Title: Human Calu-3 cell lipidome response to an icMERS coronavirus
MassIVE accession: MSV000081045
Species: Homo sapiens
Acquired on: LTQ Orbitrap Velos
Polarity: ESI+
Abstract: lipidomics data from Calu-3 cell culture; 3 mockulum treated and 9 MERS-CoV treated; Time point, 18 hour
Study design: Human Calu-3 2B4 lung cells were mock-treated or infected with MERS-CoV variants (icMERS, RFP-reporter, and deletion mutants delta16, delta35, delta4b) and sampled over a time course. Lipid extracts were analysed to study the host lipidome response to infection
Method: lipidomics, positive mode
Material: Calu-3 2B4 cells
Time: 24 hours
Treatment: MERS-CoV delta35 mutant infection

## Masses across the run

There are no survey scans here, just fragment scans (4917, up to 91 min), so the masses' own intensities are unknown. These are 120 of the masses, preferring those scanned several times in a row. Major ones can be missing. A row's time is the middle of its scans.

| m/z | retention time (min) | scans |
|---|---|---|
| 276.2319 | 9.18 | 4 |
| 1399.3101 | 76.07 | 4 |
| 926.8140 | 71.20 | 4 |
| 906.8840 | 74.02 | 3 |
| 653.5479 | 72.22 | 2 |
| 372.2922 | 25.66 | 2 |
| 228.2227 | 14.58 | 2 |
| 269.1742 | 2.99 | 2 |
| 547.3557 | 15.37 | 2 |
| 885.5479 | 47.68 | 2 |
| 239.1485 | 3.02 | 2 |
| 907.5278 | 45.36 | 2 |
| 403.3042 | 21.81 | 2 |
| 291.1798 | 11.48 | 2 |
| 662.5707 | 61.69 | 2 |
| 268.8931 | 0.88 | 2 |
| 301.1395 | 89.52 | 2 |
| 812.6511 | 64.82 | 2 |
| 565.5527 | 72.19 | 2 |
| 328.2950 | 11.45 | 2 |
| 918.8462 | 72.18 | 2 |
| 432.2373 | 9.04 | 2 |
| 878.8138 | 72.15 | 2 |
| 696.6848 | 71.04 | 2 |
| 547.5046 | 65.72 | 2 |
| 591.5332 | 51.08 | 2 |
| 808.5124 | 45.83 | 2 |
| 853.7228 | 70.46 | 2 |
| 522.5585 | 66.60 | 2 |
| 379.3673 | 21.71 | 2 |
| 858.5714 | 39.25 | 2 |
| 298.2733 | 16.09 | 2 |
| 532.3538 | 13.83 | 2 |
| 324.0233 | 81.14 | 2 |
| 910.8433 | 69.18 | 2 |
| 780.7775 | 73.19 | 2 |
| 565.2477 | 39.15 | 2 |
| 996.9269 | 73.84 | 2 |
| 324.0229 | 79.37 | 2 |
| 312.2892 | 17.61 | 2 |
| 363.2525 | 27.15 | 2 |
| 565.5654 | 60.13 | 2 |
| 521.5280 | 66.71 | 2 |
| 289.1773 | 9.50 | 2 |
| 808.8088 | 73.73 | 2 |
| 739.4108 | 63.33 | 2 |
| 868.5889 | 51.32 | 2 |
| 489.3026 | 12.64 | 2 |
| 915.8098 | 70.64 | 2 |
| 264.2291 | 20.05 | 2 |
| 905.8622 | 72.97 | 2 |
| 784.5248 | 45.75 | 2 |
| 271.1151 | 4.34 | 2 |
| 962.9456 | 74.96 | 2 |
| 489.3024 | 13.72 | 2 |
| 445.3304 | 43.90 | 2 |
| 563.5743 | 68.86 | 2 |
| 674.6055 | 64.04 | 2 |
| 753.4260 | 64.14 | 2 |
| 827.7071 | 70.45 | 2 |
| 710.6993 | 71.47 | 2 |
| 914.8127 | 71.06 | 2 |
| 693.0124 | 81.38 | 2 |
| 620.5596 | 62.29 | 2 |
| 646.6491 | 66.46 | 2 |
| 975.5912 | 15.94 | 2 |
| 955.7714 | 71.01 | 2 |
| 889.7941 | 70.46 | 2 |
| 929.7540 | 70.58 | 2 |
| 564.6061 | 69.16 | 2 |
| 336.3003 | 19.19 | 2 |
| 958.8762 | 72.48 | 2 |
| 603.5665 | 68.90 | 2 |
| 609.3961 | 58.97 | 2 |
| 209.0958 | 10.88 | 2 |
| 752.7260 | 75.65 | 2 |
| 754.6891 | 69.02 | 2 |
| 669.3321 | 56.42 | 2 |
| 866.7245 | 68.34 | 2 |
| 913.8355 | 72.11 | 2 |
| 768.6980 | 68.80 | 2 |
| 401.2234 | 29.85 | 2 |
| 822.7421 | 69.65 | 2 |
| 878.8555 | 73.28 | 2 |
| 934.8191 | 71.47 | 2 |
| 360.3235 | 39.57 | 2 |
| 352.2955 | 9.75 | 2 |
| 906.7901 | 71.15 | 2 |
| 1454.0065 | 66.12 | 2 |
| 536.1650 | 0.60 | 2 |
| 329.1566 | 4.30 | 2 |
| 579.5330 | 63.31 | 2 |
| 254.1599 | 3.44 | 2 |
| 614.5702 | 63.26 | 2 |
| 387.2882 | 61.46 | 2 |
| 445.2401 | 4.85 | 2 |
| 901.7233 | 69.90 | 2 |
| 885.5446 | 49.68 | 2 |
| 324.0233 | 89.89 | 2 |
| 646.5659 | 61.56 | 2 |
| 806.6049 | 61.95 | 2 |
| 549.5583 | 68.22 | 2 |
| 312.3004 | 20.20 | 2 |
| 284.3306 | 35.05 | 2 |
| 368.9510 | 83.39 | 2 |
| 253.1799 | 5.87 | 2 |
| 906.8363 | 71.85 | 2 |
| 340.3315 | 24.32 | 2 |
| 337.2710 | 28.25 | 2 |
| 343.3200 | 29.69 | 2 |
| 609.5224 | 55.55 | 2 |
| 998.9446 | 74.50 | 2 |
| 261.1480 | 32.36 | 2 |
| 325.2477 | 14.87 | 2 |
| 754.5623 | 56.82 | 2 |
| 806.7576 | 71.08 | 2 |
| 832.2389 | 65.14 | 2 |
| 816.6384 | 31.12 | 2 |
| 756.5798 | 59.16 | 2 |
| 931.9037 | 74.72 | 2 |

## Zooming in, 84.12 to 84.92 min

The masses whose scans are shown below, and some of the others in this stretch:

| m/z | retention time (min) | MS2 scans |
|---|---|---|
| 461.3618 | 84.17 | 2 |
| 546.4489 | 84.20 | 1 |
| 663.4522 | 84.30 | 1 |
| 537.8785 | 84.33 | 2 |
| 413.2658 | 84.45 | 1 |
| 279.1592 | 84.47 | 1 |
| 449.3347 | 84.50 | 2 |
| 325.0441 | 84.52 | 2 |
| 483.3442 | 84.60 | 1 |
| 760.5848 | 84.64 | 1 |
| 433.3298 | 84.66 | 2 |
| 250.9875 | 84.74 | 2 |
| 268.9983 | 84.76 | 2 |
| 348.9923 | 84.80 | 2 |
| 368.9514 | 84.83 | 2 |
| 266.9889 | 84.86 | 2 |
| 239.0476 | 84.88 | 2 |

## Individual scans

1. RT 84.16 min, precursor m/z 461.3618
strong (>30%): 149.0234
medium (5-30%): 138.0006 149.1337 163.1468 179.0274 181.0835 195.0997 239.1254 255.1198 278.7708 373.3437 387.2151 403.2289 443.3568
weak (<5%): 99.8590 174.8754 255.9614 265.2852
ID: Tentative composition C29H49O4+.
Fragment ions:
  149.0234 C8H5O3+
  149.1337 C11H17+
Possible structures for C29H48O4 [M+H]+ (probability):
  1-O-decyl 2-O-undecyl benzene-1,2-dicarboxylate, CCCCCCCCCCCOC(=O)c1ccccc1C(=O)OCCCCCCCCCC, p=11%
  2-henicosoxycarbonylbenzoic acid, CCCCCCCCCCCCCCCCCCCCCOC(=O)c1ccccc1C(=O)O, p=4%
  none of these, p=85%

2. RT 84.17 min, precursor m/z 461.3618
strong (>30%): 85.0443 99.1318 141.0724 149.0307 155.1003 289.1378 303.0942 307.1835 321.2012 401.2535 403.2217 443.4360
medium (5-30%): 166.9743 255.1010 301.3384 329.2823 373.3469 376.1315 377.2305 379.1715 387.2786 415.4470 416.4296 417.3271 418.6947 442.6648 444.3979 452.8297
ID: Tentative composition C29H49O4+. This scan alone may not settle the call. Some main peaks are unassigned, so the spectrum may be mixed.

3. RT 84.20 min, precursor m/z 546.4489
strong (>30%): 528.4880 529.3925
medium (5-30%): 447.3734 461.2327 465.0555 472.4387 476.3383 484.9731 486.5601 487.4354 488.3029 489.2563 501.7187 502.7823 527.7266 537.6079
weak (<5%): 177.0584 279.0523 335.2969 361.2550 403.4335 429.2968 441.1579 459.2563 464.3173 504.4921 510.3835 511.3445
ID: Tentative composition C34H60NO4+. This scan alone may not settle the call. Some main peaks are unassigned, so the spectrum may be mixed.

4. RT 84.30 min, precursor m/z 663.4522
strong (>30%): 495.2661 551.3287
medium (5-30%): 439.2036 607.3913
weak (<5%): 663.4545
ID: [M+H]+ of C42H63O4P; best candidate, uncertain: Tris(2,4-di-tert-butylphenyl)phosphate, CC(C)(C)c1ccc(OP(=O)(Oc2ccc(C(C)(C)C)cc2C(C)(C)C)Oc2ccc(C(C)(C)C)cc2C(C)(C)C)c(C(C)(C)C)c1. Likely class: Organic phosphoric acids and derivatives.
Fragment ions:
  439.2036 C26H32O4P+
  495.2661 C30H40O4P+
  551.3287 C34H48O4P+
  607.3913 C38H56O4P+ loss of C4H8
  663.4545 C42H64O4P+ precursor
Possible structures for C42H63O4P [M+H]+ (probability):
  Tris(2,4-di-tert-butylphenyl)phosphate, CC(C)(C)c1ccc(OP(=O)(Oc2ccc(C(C)(C)C)cc2C(C)(C)C)Oc2ccc(C(C)(C)C)cc2C(C)(C)C)c(C(C)(C)C)c1, p=54%
  tris(3,5-ditert-butylphenyl) phosphate, CC(C)(C)c1cc(OP(=O)(Oc2cc(C(C)(C)C)cc(C(C)(C)C)c2)Oc2cc(C(C)(C)C)cc(C(C)(C)C)c2)cc(C(C)(C)C)c1, p=4%
  none of these, p=42%

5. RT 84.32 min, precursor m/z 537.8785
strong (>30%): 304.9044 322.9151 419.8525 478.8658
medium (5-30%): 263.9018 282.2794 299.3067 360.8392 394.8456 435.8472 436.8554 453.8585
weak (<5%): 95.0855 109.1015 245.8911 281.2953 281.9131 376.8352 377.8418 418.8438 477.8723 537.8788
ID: Likely inorganic or metal-containing ion.

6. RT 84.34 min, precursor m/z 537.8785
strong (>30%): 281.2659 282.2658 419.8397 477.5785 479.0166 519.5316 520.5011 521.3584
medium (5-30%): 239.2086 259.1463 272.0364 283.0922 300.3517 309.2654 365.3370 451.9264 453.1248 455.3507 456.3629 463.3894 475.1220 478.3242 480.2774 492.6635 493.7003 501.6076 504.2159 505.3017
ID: Likely inorganic or metal-containing ion. This scan alone may not settle the call.

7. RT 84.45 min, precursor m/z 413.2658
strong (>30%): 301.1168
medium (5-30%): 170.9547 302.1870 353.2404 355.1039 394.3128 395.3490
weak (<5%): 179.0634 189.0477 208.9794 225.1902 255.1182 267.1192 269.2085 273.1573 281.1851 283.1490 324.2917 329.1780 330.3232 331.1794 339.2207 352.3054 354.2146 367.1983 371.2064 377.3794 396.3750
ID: Tentative composition C24H38NaO4+. This scan alone may not settle the call. Some main peaks are unassigned, so the spectrum may be mixed.

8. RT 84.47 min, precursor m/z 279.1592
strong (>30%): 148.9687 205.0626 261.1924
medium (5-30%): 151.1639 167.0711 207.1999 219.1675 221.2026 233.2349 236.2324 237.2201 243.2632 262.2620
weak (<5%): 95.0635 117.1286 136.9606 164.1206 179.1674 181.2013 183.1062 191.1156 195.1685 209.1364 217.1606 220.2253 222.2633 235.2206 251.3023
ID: Tentative composition C16H23O4+. This scan alone may not settle the call. Some main peaks are unassigned, so the spectrum may be mixed.

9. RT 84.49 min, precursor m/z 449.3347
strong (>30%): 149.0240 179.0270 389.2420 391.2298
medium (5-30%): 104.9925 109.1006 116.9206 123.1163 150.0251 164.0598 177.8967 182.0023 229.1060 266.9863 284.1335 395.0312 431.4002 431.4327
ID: Fragments with one fitting formula: 123.1163 C9H15+, 109.1006 C8H13+.

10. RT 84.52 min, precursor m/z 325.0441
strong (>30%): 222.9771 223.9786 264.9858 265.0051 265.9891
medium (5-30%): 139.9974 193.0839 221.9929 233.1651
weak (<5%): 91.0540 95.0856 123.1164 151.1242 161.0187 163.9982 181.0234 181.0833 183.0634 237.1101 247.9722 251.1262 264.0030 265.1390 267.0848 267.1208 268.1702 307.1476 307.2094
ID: Reads as calcium adduct ion (CaC16H15NO2S+).

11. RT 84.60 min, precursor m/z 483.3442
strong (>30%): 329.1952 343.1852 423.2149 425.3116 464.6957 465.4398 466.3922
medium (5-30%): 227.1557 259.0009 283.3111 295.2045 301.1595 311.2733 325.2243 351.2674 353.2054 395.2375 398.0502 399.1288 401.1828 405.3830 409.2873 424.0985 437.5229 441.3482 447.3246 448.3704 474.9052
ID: Tentative composition C29H48NaO4+. Another ion of the same compound would help confirm this.

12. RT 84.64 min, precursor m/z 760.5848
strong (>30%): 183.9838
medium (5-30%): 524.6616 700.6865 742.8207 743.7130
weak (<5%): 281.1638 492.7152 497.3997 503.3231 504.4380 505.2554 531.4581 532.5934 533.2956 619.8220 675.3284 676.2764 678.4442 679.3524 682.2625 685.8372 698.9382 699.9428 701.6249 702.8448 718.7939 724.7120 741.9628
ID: Tentative composition C42H83NO8P+. This scan alone may not settle the call. Some main peaks are unassigned, so the spectrum may be mixed.

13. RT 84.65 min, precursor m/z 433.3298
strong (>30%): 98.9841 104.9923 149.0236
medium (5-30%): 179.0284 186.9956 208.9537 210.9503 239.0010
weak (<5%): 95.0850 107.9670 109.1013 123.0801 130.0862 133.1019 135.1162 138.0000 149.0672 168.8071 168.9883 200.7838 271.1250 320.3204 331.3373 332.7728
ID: Tentative composition C27H45O4+. This scan alone may not settle the call. Some main peaks are unassigned, so the spectrum may be mixed.

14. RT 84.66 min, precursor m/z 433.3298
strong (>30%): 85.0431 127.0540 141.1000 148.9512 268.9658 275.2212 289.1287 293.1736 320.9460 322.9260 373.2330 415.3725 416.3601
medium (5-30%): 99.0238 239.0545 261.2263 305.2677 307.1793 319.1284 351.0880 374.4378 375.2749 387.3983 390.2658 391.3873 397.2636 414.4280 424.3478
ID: Tentative composition C27H45O4+. Some main peaks are unassigned, so the spectrum may be mixed.

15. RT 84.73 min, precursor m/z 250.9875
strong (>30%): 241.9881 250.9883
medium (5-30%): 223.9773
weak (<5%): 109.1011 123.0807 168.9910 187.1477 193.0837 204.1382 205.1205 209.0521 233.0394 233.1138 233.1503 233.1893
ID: Likely inorganic or metal-containing ion.

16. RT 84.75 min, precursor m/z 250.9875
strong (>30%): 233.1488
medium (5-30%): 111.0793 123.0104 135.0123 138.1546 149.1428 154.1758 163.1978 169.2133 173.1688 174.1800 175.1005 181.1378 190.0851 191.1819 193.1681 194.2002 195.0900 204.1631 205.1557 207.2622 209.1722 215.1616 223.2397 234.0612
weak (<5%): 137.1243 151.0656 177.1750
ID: Likely inorganic or metal-containing ion. This scan alone may not settle the call.

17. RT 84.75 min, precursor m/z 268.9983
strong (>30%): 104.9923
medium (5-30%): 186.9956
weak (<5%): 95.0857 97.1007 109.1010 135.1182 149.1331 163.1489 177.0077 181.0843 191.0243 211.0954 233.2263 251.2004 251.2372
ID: Reads as salt cluster ion (C6H9O6Na4+).

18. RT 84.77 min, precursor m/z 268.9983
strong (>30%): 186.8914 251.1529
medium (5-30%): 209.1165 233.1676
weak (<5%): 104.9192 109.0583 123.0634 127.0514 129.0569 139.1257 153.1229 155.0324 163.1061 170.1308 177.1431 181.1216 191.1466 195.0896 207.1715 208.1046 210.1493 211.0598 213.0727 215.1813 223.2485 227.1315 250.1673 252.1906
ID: Reads as salt cluster ion (C6H9O6Na4+). This scan alone may not settle the call.

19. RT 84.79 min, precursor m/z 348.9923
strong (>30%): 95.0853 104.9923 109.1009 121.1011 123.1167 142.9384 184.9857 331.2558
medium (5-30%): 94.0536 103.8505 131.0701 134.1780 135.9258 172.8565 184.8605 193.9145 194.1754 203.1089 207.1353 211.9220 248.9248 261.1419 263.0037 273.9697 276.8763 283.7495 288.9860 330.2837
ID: Fragments with one fitting formula: 123.1167 C9H15+, 121.1011 C9H13+, 109.1009 C8H13+, 95.0853 C7H11+.

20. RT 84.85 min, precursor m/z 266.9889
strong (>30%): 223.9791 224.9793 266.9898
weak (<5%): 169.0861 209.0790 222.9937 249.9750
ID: Likely inorganic or metal-containing ion.

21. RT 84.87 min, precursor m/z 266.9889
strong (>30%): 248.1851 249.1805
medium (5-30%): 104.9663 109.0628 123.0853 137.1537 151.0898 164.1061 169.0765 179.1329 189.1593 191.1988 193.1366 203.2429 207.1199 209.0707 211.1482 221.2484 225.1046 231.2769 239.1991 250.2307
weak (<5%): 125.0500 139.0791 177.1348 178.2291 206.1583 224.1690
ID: Likely inorganic or metal-containing ion. This scan alone may not settle the call.

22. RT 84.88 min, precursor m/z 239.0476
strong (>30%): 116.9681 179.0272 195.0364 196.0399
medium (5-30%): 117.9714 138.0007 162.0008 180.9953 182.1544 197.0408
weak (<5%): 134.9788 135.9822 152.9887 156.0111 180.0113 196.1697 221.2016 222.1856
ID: Tentative composition C10H11N2O3S+. This scan alone may not settle the call.

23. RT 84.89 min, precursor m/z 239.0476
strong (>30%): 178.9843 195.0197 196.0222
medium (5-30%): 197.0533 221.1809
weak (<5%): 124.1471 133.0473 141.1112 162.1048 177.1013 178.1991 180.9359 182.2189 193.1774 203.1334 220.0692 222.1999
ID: Tentative composition C10H11N2O3S+. This scan alone may not settle the call. Some main peaks are unassigned, so the spectrum may be mixed.

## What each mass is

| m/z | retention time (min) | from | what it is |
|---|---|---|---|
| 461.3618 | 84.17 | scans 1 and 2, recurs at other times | tentatively C29H49O4+ (perhaps background, or a peak's tail) |
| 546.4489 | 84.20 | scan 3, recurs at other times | tentatively C34H60NO4+ (the spectrum may be mixed) (perhaps background, or a peak's tail) |
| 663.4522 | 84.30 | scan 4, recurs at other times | tentatively Tris(2,4-di-tert-butylphenyl)phosphate, C42H63O4P [M+H]+, usually a lab contaminant (perhaps background, or a peak's tail) |
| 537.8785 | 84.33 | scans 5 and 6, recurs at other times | probably an inorganic or metal-containing ion (perhaps background, or a peak's tail) |
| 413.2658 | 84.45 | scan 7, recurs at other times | tentatively C24H38NaO4+ (the spectrum may be mixed) (perhaps background, or a peak's tail) |
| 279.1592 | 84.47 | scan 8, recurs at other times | tentatively C16H23O4+ (the spectrum may be mixed) (perhaps background, or a peak's tail) |
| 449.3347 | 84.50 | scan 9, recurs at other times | unknown (perhaps background, or a peak's tail) |
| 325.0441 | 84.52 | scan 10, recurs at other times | probably a calcium adduct ion (perhaps background, or a peak's tail) |
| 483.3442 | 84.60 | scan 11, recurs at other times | tentatively C29H48NaO4+ (perhaps background, or a peak's tail) |
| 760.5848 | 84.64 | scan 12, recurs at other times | tentatively C42H83NO8P+ (the spectrum may be mixed) (perhaps background, or a peak's tail) |
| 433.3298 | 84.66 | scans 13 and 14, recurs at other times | tentatively C27H45O4+ (the spectrum may be mixed) (perhaps background, or a peak's tail) |
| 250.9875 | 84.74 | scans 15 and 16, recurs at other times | probably an inorganic or metal-containing ion (perhaps background, or a peak's tail) |
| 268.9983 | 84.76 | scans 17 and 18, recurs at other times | probably a salt cluster ion (perhaps background, or a peak's tail) |
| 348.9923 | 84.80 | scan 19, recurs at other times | unknown (perhaps background, or a peak's tail) |
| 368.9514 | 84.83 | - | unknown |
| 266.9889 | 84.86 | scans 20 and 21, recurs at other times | probably an inorganic or metal-containing ion (perhaps background, or a peak's tail) |
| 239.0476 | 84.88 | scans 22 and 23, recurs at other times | tentatively C10H11N2O3S+ (perhaps background, or a peak's tail) |